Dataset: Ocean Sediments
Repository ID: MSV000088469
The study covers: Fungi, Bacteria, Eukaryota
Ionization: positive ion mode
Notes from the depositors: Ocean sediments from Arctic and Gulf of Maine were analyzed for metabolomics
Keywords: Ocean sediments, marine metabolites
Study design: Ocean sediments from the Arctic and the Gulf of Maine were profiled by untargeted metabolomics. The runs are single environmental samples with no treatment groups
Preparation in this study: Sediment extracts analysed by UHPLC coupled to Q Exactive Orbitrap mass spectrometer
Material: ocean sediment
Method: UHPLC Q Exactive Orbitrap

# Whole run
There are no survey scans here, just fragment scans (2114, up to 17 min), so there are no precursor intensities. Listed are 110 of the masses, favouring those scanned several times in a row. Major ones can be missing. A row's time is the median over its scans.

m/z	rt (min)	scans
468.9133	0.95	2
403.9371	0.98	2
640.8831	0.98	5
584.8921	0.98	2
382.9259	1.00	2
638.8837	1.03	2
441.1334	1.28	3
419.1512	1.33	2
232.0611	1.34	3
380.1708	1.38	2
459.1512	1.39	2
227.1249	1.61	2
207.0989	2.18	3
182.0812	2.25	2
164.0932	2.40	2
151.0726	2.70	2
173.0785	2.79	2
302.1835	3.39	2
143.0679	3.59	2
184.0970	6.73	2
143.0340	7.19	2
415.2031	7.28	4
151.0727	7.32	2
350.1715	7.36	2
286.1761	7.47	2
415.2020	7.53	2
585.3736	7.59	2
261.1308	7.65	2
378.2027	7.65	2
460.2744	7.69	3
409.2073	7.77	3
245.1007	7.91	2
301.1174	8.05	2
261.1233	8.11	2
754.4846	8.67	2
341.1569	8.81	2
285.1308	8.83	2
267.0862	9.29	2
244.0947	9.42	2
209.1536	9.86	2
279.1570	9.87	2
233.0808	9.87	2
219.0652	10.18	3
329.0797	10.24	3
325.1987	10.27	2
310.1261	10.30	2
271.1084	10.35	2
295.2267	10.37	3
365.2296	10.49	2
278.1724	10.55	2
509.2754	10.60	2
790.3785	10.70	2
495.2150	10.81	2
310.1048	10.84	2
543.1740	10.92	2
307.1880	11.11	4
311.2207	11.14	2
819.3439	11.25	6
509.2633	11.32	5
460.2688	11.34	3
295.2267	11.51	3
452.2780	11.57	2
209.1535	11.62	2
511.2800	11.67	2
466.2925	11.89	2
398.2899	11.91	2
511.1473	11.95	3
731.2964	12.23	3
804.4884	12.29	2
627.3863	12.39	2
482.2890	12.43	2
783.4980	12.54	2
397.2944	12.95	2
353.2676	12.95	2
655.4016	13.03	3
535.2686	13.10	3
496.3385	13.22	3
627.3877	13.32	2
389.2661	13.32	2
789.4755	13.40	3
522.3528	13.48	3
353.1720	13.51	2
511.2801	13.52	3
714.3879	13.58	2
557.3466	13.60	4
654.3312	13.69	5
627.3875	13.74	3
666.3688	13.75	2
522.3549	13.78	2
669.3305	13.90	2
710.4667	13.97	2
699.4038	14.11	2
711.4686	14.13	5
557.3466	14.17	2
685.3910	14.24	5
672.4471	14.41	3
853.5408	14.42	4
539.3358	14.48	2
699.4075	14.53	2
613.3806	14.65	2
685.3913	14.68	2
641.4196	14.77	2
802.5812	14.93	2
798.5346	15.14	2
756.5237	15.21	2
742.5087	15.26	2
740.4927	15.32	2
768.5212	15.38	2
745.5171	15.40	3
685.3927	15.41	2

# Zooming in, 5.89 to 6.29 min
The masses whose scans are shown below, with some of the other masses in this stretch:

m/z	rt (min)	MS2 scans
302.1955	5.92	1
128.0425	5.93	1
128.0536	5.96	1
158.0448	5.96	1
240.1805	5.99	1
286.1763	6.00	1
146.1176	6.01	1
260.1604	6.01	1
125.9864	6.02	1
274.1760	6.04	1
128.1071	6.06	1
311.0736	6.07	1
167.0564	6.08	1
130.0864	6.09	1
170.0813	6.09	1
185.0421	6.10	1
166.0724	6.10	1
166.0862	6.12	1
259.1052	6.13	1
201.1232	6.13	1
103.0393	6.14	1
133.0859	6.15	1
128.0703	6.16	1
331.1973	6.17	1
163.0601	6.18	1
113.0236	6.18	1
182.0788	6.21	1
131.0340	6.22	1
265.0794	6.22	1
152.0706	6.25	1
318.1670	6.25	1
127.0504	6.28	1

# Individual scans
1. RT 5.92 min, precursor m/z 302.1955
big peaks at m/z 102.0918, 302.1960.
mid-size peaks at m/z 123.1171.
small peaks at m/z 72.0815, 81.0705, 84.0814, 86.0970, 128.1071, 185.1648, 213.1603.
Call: Tentatively CC1(C)CC(OC(=O)CCC(=O)O)CC(C)(C)N1CCO or a related isomer (C15H27NO5, [M+H]+). Estimated probability 0.52.
Peak formulas, by exact mass: m/z 72.0815 C4H10N+ | m/z 81.0705 C6H9+ | m/z 84.0814 C5H10N+ | m/z 86.0970 C5H12N+ | m/z 102.0918 C5H12NO+ | m/z 123.1171 C9H15+ (C6H13NO5 lost) | m/z 128.1071 C7H14NO+ (C8H14O4 lost) | m/z 302.1960 C15H28NO5+ precursor
Candidates for C15H27NO5 [M+H]+, with the chance of each: CC1(C)CC(OC(=O)CCC(=O)O)CC(C)(C)N1CCO: 0.50 | CC1(C)CC(O)CC(C)(C)N1CCOC(=O)CCC(=O)O: 0.07 | CCON1C(C)(C)CC(OC(=O)CCC(=O)O)CC1(C)C: 0.03 | none of these: 0.40

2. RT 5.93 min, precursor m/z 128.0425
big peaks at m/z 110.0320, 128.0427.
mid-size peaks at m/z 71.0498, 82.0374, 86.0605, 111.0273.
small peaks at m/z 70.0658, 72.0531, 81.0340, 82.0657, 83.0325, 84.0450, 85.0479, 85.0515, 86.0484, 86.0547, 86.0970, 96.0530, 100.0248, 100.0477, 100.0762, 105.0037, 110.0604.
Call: The ion is C6H7O3+. The selected precursor is its M+1 isotope peak.

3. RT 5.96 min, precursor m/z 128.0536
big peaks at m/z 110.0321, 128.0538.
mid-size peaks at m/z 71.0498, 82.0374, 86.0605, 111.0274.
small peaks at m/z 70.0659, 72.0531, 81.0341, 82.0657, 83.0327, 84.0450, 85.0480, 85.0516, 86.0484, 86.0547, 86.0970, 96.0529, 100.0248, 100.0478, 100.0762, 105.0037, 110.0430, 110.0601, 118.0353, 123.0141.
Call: The ion is C5H7N2O2+. The selected precursor is its M+1 isotope peak.

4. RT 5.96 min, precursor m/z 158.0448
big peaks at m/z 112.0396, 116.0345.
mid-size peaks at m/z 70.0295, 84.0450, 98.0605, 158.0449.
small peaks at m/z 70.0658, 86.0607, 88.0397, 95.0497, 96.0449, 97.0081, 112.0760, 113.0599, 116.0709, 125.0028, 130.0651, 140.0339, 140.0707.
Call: The ion is C6H8NO4+. Estimated probability 0.99.
Peak formulas, by exact mass: m/z 70.0295 C3H4NO+ (C3H4O3 lost) | m/z 84.0450 C4H6NO+ (C2H2O3 lost) | m/z 86.0607 C4H8NO+ (C2O3 lost) | m/z 88.0397 C3H6NO2+ (C3H2O2 lost) | m/z 96.0449 C5H6NO+ (CH2O3 lost) | m/z 112.0396 C5H6NO2+ (CH2O2 lost) | m/z 116.0345 C4H6NO3+ (C2H2O lost) | m/z 158.0449 C6H8NO4+ precursor
Candidates, with the chance of each: 3-hydroxy-2-(2-oxopropanoylamino)propanoic acid, CC(=O)C(=O)NC(CO)C(=O)O as [M+H-H2O]+: 0.08 | 2-(ethynylamino)butanedioic acid, C#CNC(CC(=O)O)C(=O)O as [M+H]+: 0.08 | Clavam-2-carboxylate, O=C(O)C1CN2C(=O)CC2O1 as [M+H]+: 0.04 | none of these: 0.80

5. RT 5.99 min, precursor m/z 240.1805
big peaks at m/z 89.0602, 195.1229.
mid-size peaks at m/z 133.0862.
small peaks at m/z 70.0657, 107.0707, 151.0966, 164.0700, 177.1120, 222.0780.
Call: Likely 3,6,9,12-Tetraoxatetradecan-1-ol, CCOCCOCCOCCOCCO (C10H22O5, [M+NH4]+). Estimated probability 0.73. Likely class: Organooxygen compounds.
Peak formulas, by exact mass: m/z 89.0602 C4H9O2+ | m/z 107.0707 C4H11O3+ (C6H15NO2 lost) | m/z 177.1120 C8H17O4+ | m/z 195.1229 C8H19O5+ (C2H7N lost)
Candidates for C10H22O5 [M+NH4]+, with the chance of each: 3,6,9,12-Tetraoxatetradecan-1-ol, CCOCCOCCOCCOCCO: 0.73 | none of these: 0.27

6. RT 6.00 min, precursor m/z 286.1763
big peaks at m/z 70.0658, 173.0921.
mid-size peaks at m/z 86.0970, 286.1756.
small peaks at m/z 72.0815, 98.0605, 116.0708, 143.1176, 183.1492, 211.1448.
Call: Tentatively Ile-Pro-Gly, CCC(C)C(N)C(=O)N1CCCC1C(=O)NCC(=O)O or a related isomer (C13H23N3O4, [M+H]+). Estimated probability 0.51. Likely class: Carboxylic acids and derivatives.
Peak formulas, by exact mass: m/z 70.0658 C4H8N+ | m/z 86.0970 C5H12N+ | m/z 116.0708 C5H10NO2+ (C8H14N2O2 lost) | m/z 173.0921 C7H13N2O3+ (C6H11NO lost) | m/z 183.1492 C10H19N2O+ (C3H5NO3 lost) | m/z 211.1448 C11H19N2O2+ (C2H5NO2 lost) | m/z 286.1756 C13H24N3O4+ precursor

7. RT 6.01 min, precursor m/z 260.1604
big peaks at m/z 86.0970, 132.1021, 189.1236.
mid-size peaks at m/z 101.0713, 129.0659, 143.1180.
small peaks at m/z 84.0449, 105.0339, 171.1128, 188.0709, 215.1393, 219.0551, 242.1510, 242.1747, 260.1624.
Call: Ion C11H22N3O4+, likely [M+H]+ of C11H21N3O4; structure open. Estimated probability 1.00. Likely class: Polypeptides.
Peak formulas, by exact mass: m/z 86.0970 C5H12N+ (C6H10N2O4 lost) | m/z 101.0713 C4H9N2O+ (C7H13NO3 lost) | m/z 129.0659 C5H9N2O2+ (C6H13NO2 lost) | m/z 132.1021 C6H14NO2+ (C5H8N2O2 lost) | m/z 143.1180 C7H15N2O+ (C4H7NO3 lost) | m/z 171.1128 C8H15N2O2+ (C3H7NO2 lost) | m/z 189.1236 C8H17N2O3+ (C3H5NO lost) | m/z 260.1624 C11H22N3O4+ precursor
Candidates for C11H21N3O4 [M+H]+, with the chance of each: Ala-Gly-Leu, CC(C)CC(NC(=O)CNC(=O)C(C)N)C(=O)O: 0.45 | Ala-Gly-Ile, CCC(C)C(NC(=O)CNC(=O)C(C)N)C(=O)O: 0.07 | none of these: 0.48

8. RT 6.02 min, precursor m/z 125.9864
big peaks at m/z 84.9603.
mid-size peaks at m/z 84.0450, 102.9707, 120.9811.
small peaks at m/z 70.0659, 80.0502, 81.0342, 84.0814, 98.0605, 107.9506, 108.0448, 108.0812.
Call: Reads as calcium adduct ion (CaC3H4NO2+). Estimated probability 0.65.

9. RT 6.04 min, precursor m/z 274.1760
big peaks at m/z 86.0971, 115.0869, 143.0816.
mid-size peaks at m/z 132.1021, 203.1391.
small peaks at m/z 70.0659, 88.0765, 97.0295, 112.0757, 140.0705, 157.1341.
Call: Ion C12H24N3O4+, likely [M+H]+ of C12H23N3O4; structure open. Estimated probability 1.00.
Peak formulas, by exact mass: m/z 86.0971 C5H12N+ (C7H12N2O4 lost) | m/z 88.0765 C4H10NO+ (C8H14N2O3 lost) | m/z 115.0869 C5H11N2O+ (C7H13NO3 lost) | m/z 132.1021 C6H14NO2+ (C6H10N2O2 lost) | m/z 143.0816 C6H11N2O2+ (C6H13NO2 lost) | m/z 157.1341 C8H17N2O+ (C4H7NO3 lost) | m/z 203.1391 C9H19N2O3+ (C3H5NO lost)
Candidates for C12H23N3O4 [M+H]+, with the chance of each: Ala-Ala-Leu, CC(C)CC(NC(=O)C(C)NC(=O)C(C)N)C(=O)O: 0.19 | Ala-Ala-Ile, CCC(C)C(NC(=O)C(C)NC(=O)C(C)N)C(=O)O: 0.14 | none of these: 0.67

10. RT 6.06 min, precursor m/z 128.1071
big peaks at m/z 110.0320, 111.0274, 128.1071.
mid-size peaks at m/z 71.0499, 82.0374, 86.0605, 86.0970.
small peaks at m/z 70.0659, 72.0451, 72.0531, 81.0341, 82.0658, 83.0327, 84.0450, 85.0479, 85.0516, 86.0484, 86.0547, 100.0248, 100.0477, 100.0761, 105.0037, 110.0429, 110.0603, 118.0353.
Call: Ion C7H14NO+, likely [M+H]+ of C7H13NO; structure open.

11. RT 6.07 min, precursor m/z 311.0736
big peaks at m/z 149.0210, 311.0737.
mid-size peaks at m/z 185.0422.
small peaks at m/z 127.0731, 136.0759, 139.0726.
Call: Ion C12H16NaO8+, likely [M+Na]+ of C12H16O8; structure open. Estimated probability 0.99. Likely class: Organooxygen compounds.
Peak formulas, by exact mass: m/z 127.0731 C5H12NaO2+ (C7H4O6 lost) | m/z 149.0210 C6H6NaO3+ (C6H10O5 lost) | m/z 185.0422 C6H10NaO5+ (C6H6O3 lost) | m/z 311.0737 C12H16NaO8+ precursor
Candidates for C12H16O8 [M+Na]+, with the chance of each: Glucosylisomaltol, CC(=O)c1occc1OC1OC(CO)C(O)C(O)C1O: 0.10 | Cc1occc(=O)c1OC1OC(CO)C(O)C(O)C1O: 0.09 | none of these: 0.81

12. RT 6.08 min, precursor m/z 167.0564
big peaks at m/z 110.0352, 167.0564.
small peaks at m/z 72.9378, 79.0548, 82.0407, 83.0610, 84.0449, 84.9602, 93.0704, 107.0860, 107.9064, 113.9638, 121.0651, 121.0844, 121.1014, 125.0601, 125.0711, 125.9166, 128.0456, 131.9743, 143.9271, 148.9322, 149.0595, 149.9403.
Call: Ion C6H7N4O2+, likely [M+H]+ of C6H6N4O2; structure open. Estimated probability 0.98.
Peak formulas, by exact mass: m/z 83.0610 C4H7N2+ (C2N2O2 lost) | m/z 110.0352 C4H4N3O+ (C2H3NO lost) | m/z 128.0456 C4H6N3O2+ (C2HN lost) | m/z 167.0564 C6H7N4O2+ precursor
Candidates for C6H6N4O2 [M+H]+, with the chance of each: 1-Methylxanthine, Cn1c(=O)[nH]c2nc[nH]c2c1=O: 0.49 | 3-imino-5-methylpyrrolo[3,4-c]pyrazole-4,6-diol, Cn1c(O)c2c(c1O)C(=N)N=N2: 0.07 | none of these: 0.44

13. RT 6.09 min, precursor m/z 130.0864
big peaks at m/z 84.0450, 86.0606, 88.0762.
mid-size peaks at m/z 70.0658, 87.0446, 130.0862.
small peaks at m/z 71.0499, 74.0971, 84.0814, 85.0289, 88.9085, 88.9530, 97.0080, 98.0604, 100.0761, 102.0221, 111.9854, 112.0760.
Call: Ion C6H12NO2+, likely [M+H]+ of C6H11NO2; structure open. Estimated probability 0.82.
Peak formulas, by exact mass: m/z 70.0658 C4H8N+ (C2H4O2 lost) | m/z 71.0499 C4H7O+ (C2H5NO lost) | m/z 84.0450 C4H6NO+ (C2H6O lost) | m/z 84.0814 C5H10N+ (CH2O2 lost) | m/z 86.0606 C4H8NO+ (C2H4O lost) | m/z 87.0446 C4H7O2+ (C2H5N lost) | m/z 88.0762 C4H10NO+ (C2H2O lost) | m/z 98.0604 C5H8NO+ (CH4O lost) | m/z 130.0862 C6H12NO2+ precursor

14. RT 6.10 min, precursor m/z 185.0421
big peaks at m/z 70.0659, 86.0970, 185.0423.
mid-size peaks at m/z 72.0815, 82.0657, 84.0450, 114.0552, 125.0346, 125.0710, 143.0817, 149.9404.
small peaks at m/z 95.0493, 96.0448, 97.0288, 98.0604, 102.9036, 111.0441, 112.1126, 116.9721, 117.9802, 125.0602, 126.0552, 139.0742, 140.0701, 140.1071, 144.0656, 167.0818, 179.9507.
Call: Reads as inorganic or metal-containing ion. A better scan would help confirm this. Estimated probability 0.78.

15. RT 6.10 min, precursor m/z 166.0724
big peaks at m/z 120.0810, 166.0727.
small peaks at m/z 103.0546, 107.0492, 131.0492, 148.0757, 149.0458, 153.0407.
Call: Tentative composition C6H8N5O+. Some main peaks are unassigned, so the spectrum may be mixed.

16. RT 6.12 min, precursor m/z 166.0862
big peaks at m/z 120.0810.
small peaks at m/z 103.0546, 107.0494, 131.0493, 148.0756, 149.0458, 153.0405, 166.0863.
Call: Putatively Phenylalanine (C9H11NO2, [M+H]+): NC(Cc1ccccc1)C(=O)O. Compound class: Organic acids and derivatives / Carboxylic acids and derivatives.
Peak formulas, by exact mass: m/z 103.0546 C8H7+ (CH5NO2 lost) | m/z 107.0494 C7H7O+ (C2H5NO lost) | m/z 120.0810 C8H10N+ (CH2O2 lost) | m/z 131.0493 C9H7O+ (H2O + NH3 lost) | m/z 166.0863 C9H12NO2+ precursor

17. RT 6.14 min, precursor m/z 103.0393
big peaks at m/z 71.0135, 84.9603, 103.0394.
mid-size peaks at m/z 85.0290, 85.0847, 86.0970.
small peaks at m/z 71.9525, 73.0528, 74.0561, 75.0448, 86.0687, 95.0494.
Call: Losses from the precursor: H2O to 85.0290, CH4O to 71.0135. Fragments with one fitting formula: 85.0290 C4H5O2+, 71.0135 C3H3O2+.

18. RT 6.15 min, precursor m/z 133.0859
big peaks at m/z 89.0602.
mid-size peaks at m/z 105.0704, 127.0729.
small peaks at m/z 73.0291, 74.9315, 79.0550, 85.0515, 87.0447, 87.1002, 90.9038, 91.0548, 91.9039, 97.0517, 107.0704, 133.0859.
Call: The ion is C6H13O3+. Estimated probability 1.00.
Peak formulas, by exact mass: m/z 87.0447 C4H7O2+ (C2H6O lost) | m/z 89.0602 C4H9O2+ (C2H4O lost) | m/z 133.0859 C6H13O3+ precursor
Candidates, with the chance of each: Paraldehyde, CC1OC(C)OC(C)O1 as [M+H]+: 0.43 | Triethylene glycol, OCCOCCOCCO as [M+H-H2O]+: 0.18 | 9-Crown-3, C1COCCOCCO1 as [M+H]+: 0.07 | none of these: 0.32

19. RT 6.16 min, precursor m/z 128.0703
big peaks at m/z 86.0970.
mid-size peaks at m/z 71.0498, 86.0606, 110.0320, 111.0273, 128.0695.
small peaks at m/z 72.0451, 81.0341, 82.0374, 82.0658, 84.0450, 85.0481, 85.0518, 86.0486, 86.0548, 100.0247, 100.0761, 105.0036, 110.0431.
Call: Tentative composition C6H10NO2+. The call may need more than this one scan.

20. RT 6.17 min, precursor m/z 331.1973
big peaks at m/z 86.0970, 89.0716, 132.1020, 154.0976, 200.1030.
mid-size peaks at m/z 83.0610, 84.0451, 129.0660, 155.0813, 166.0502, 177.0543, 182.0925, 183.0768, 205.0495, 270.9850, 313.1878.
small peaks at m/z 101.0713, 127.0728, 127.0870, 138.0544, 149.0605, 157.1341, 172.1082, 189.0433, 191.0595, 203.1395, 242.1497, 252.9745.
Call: Ion C14H27N4O5+, likely [M+H]+ of C14H26N4O5; structure open. Estimated probability 0.97.
Peak formulas, by exact mass: m/z 83.0610 C4H7N2+ | m/z 84.0451 C4H6NO+ | m/z 86.0970 C5H12N+ | m/z 89.0716 C3H9N2O+ | m/z 101.0713 C4H9N2O+ | m/z 127.0870 C6H11N2O+ | m/z 129.0660 C5H9N2O2+ | m/z 132.1020 C6H14NO2+ (C8H13N3O3 lost) | m/z 138.0544 C7H8NO2+ (C7H19N3O3 lost) | m/z 149.0605 C9H9O2+ | m/z 154.0976 C7H12N3O+ (C7H15NO4 lost) | m/z 155.0813 C7H11N2O2+ (C7H16N2O3 lost) | m/z 157.1341 C8H17N2O+ (C6H10N2O4 lost) | m/z 166.0502 C8H8NO3+ | m/z 172.1082 C7H14N3O2+ (C7H13NO3 lost) | m/z 177.0543 C10H9O3+ | m/z 182.0925 C8H12N3O2+ (C6H15NO3 lost) | m/z 183.0768 C8H11N2O3+ (C6H16N2O2 lost) | m/z 200.1030 C8H14N3O3+ (C6H13NO2 lost) | m/z 203.1395 C9H19N2O3+ (C5H8N2O2 lost) | m/z 242.1497 C11H20N3O3+ (C3H7NO2 lost) | m/z 313.1878 C14H25N4O4+ (H2O lost)
Candidates for C14H26N4O5 [M+H]+, with the chance of each: Gln-Ala-Leu, CC(C)CC(NC(=O)C(C)NC(=O)C(N)CCC(N)=O)C(=O)O: 0.11 | none of these: 0.89

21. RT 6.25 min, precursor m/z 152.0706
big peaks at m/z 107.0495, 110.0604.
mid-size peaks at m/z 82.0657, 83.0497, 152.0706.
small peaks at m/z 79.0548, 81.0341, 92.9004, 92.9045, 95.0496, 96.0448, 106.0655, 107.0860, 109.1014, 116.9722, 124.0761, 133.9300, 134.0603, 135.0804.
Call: The ion is C8H10NO2+. Estimated probability 1.00.
Peak formulas, by exact mass: m/z 82.0657 C5H8N+ (C3H2O2 lost) | m/z 83.0497 C5H7O+ (C3H3NO lost) | m/z 95.0496 C6H7O+ (C2H3NO lost) | m/z 107.0495 C7H7O+ (CH3NO lost) | m/z 110.0604 C6H8NO+ (C2H2O lost) | m/z 134.0603 C8H8NO+ (H2O lost) | m/z 152.0706 C8H10NO2+ precursor

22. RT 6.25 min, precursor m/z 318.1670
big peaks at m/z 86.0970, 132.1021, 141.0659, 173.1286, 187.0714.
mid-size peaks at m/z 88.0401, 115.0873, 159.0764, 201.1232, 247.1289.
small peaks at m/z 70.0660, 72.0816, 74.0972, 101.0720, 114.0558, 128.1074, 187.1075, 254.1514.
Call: Ion C13H24N3O6+, likely [M+H]+ of C13H23N3O6; structure open. Estimated probability 0.99.
Peak formulas, by exact mass: m/z 70.0660 C4H8N+ | m/z 72.0816 C4H10N+ | m/z 74.0972 C4H12N+ | m/z 86.0970 C5H12N+ | m/z 88.0401 C3H6NO2+ | m/z 101.0720 C4H9N2O+ | m/z 114.0558 C5H8NO2+ | m/z 115.0873 C5H11N2O+ | m/z 128.1074 C7H14NO+ (C6H10N2O5 lost) | m/z 132.1021 C6H14NO2+ (C7H10N2O4 lost) | m/z 141.0659 C6H9N2O2+ (C7H15NO4 lost) | m/z 159.0764 C6H11N2O3+ (C7H13NO3 lost) | m/z 173.1286 C8H17N2O2+ (C5H7NO4 lost) | m/z 187.0714 C7H11N2O4+ (C6H13NO2 lost) | m/z 187.1075 C8H15N2O3+ (C5H9NO3 lost) | m/z 201.1232 C9H17N2O3+ (C4H7NO3 lost) | m/z 247.1289 C10H19N2O5+ (C3H5NO lost) | m/z 254.1514 C12H20N3O3+ (CH2O2 + H2O lost)

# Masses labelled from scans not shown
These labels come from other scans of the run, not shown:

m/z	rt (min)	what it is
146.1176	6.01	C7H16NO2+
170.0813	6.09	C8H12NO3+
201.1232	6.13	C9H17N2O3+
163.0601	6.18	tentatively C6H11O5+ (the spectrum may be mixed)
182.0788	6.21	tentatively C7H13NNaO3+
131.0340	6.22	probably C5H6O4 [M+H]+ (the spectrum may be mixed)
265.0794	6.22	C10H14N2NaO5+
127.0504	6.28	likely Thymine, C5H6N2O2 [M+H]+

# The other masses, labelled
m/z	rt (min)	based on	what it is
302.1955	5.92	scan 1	tentatively CC1(C)CC(OC(=O)CCC(=O)O)CC(C)(C)N1CCO or an isomer, C15H27NO5 [M+H]+, usually a lab contaminant
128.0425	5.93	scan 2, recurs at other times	perhaps an isotope peak of C6H7O3+ (perhaps background, or a peak's tail)
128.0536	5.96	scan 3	perhaps an isotope peak of C5H7N2O2+
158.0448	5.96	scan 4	C6H8NO4+
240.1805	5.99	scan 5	likely 3,6,9,12-Tetraoxatetradecan-1-ol, C10H22O5 [M+NH4]+, usually a lab contaminant
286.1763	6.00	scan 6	tentatively Ile-Pro-Gly or an isomer, C13H23N3O4 [M+H]+
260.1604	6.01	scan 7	probably C11H21N3O4 [M+H]+
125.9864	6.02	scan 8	probably a calcium adduct ion
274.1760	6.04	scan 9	probably C12H23N3O4 [M+H]+
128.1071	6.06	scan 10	probably C7H13NO [M+H]+
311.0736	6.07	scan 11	probably C12H16O8 [M+Na]+
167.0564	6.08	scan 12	probably C6H6N4O2 [M+H]+
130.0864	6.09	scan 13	probably C6H11NO2 [M+H]+
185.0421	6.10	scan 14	probably an inorganic or metal-containing ion
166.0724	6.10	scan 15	tentatively C6H8N5O+ (the spectrum may be mixed)
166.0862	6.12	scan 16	putatively Phenylalanine, C9H11NO2 [M+H]+
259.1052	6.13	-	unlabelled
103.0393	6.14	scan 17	unlabelled
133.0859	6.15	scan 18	C6H13O3+
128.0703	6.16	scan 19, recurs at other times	tentatively C6H10NO2+ (perhaps background, or a peak's tail)
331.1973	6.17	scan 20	probably C14H26N4O5 [M+H]+
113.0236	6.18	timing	probably [M+H-H2O]+ of the molecule that gives 131.0340 (C5H6O4)
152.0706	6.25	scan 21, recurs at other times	C8H10NO2+ (perhaps background, or a peak's tail)
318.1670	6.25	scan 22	probably C13H23N3O6 [M+H]+

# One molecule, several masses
- At 6.22 min, 2 masses probably come from one molecule, C5H6O4: 131.0340 [M+H]+ and 113.0236 [M+H-H2O]+.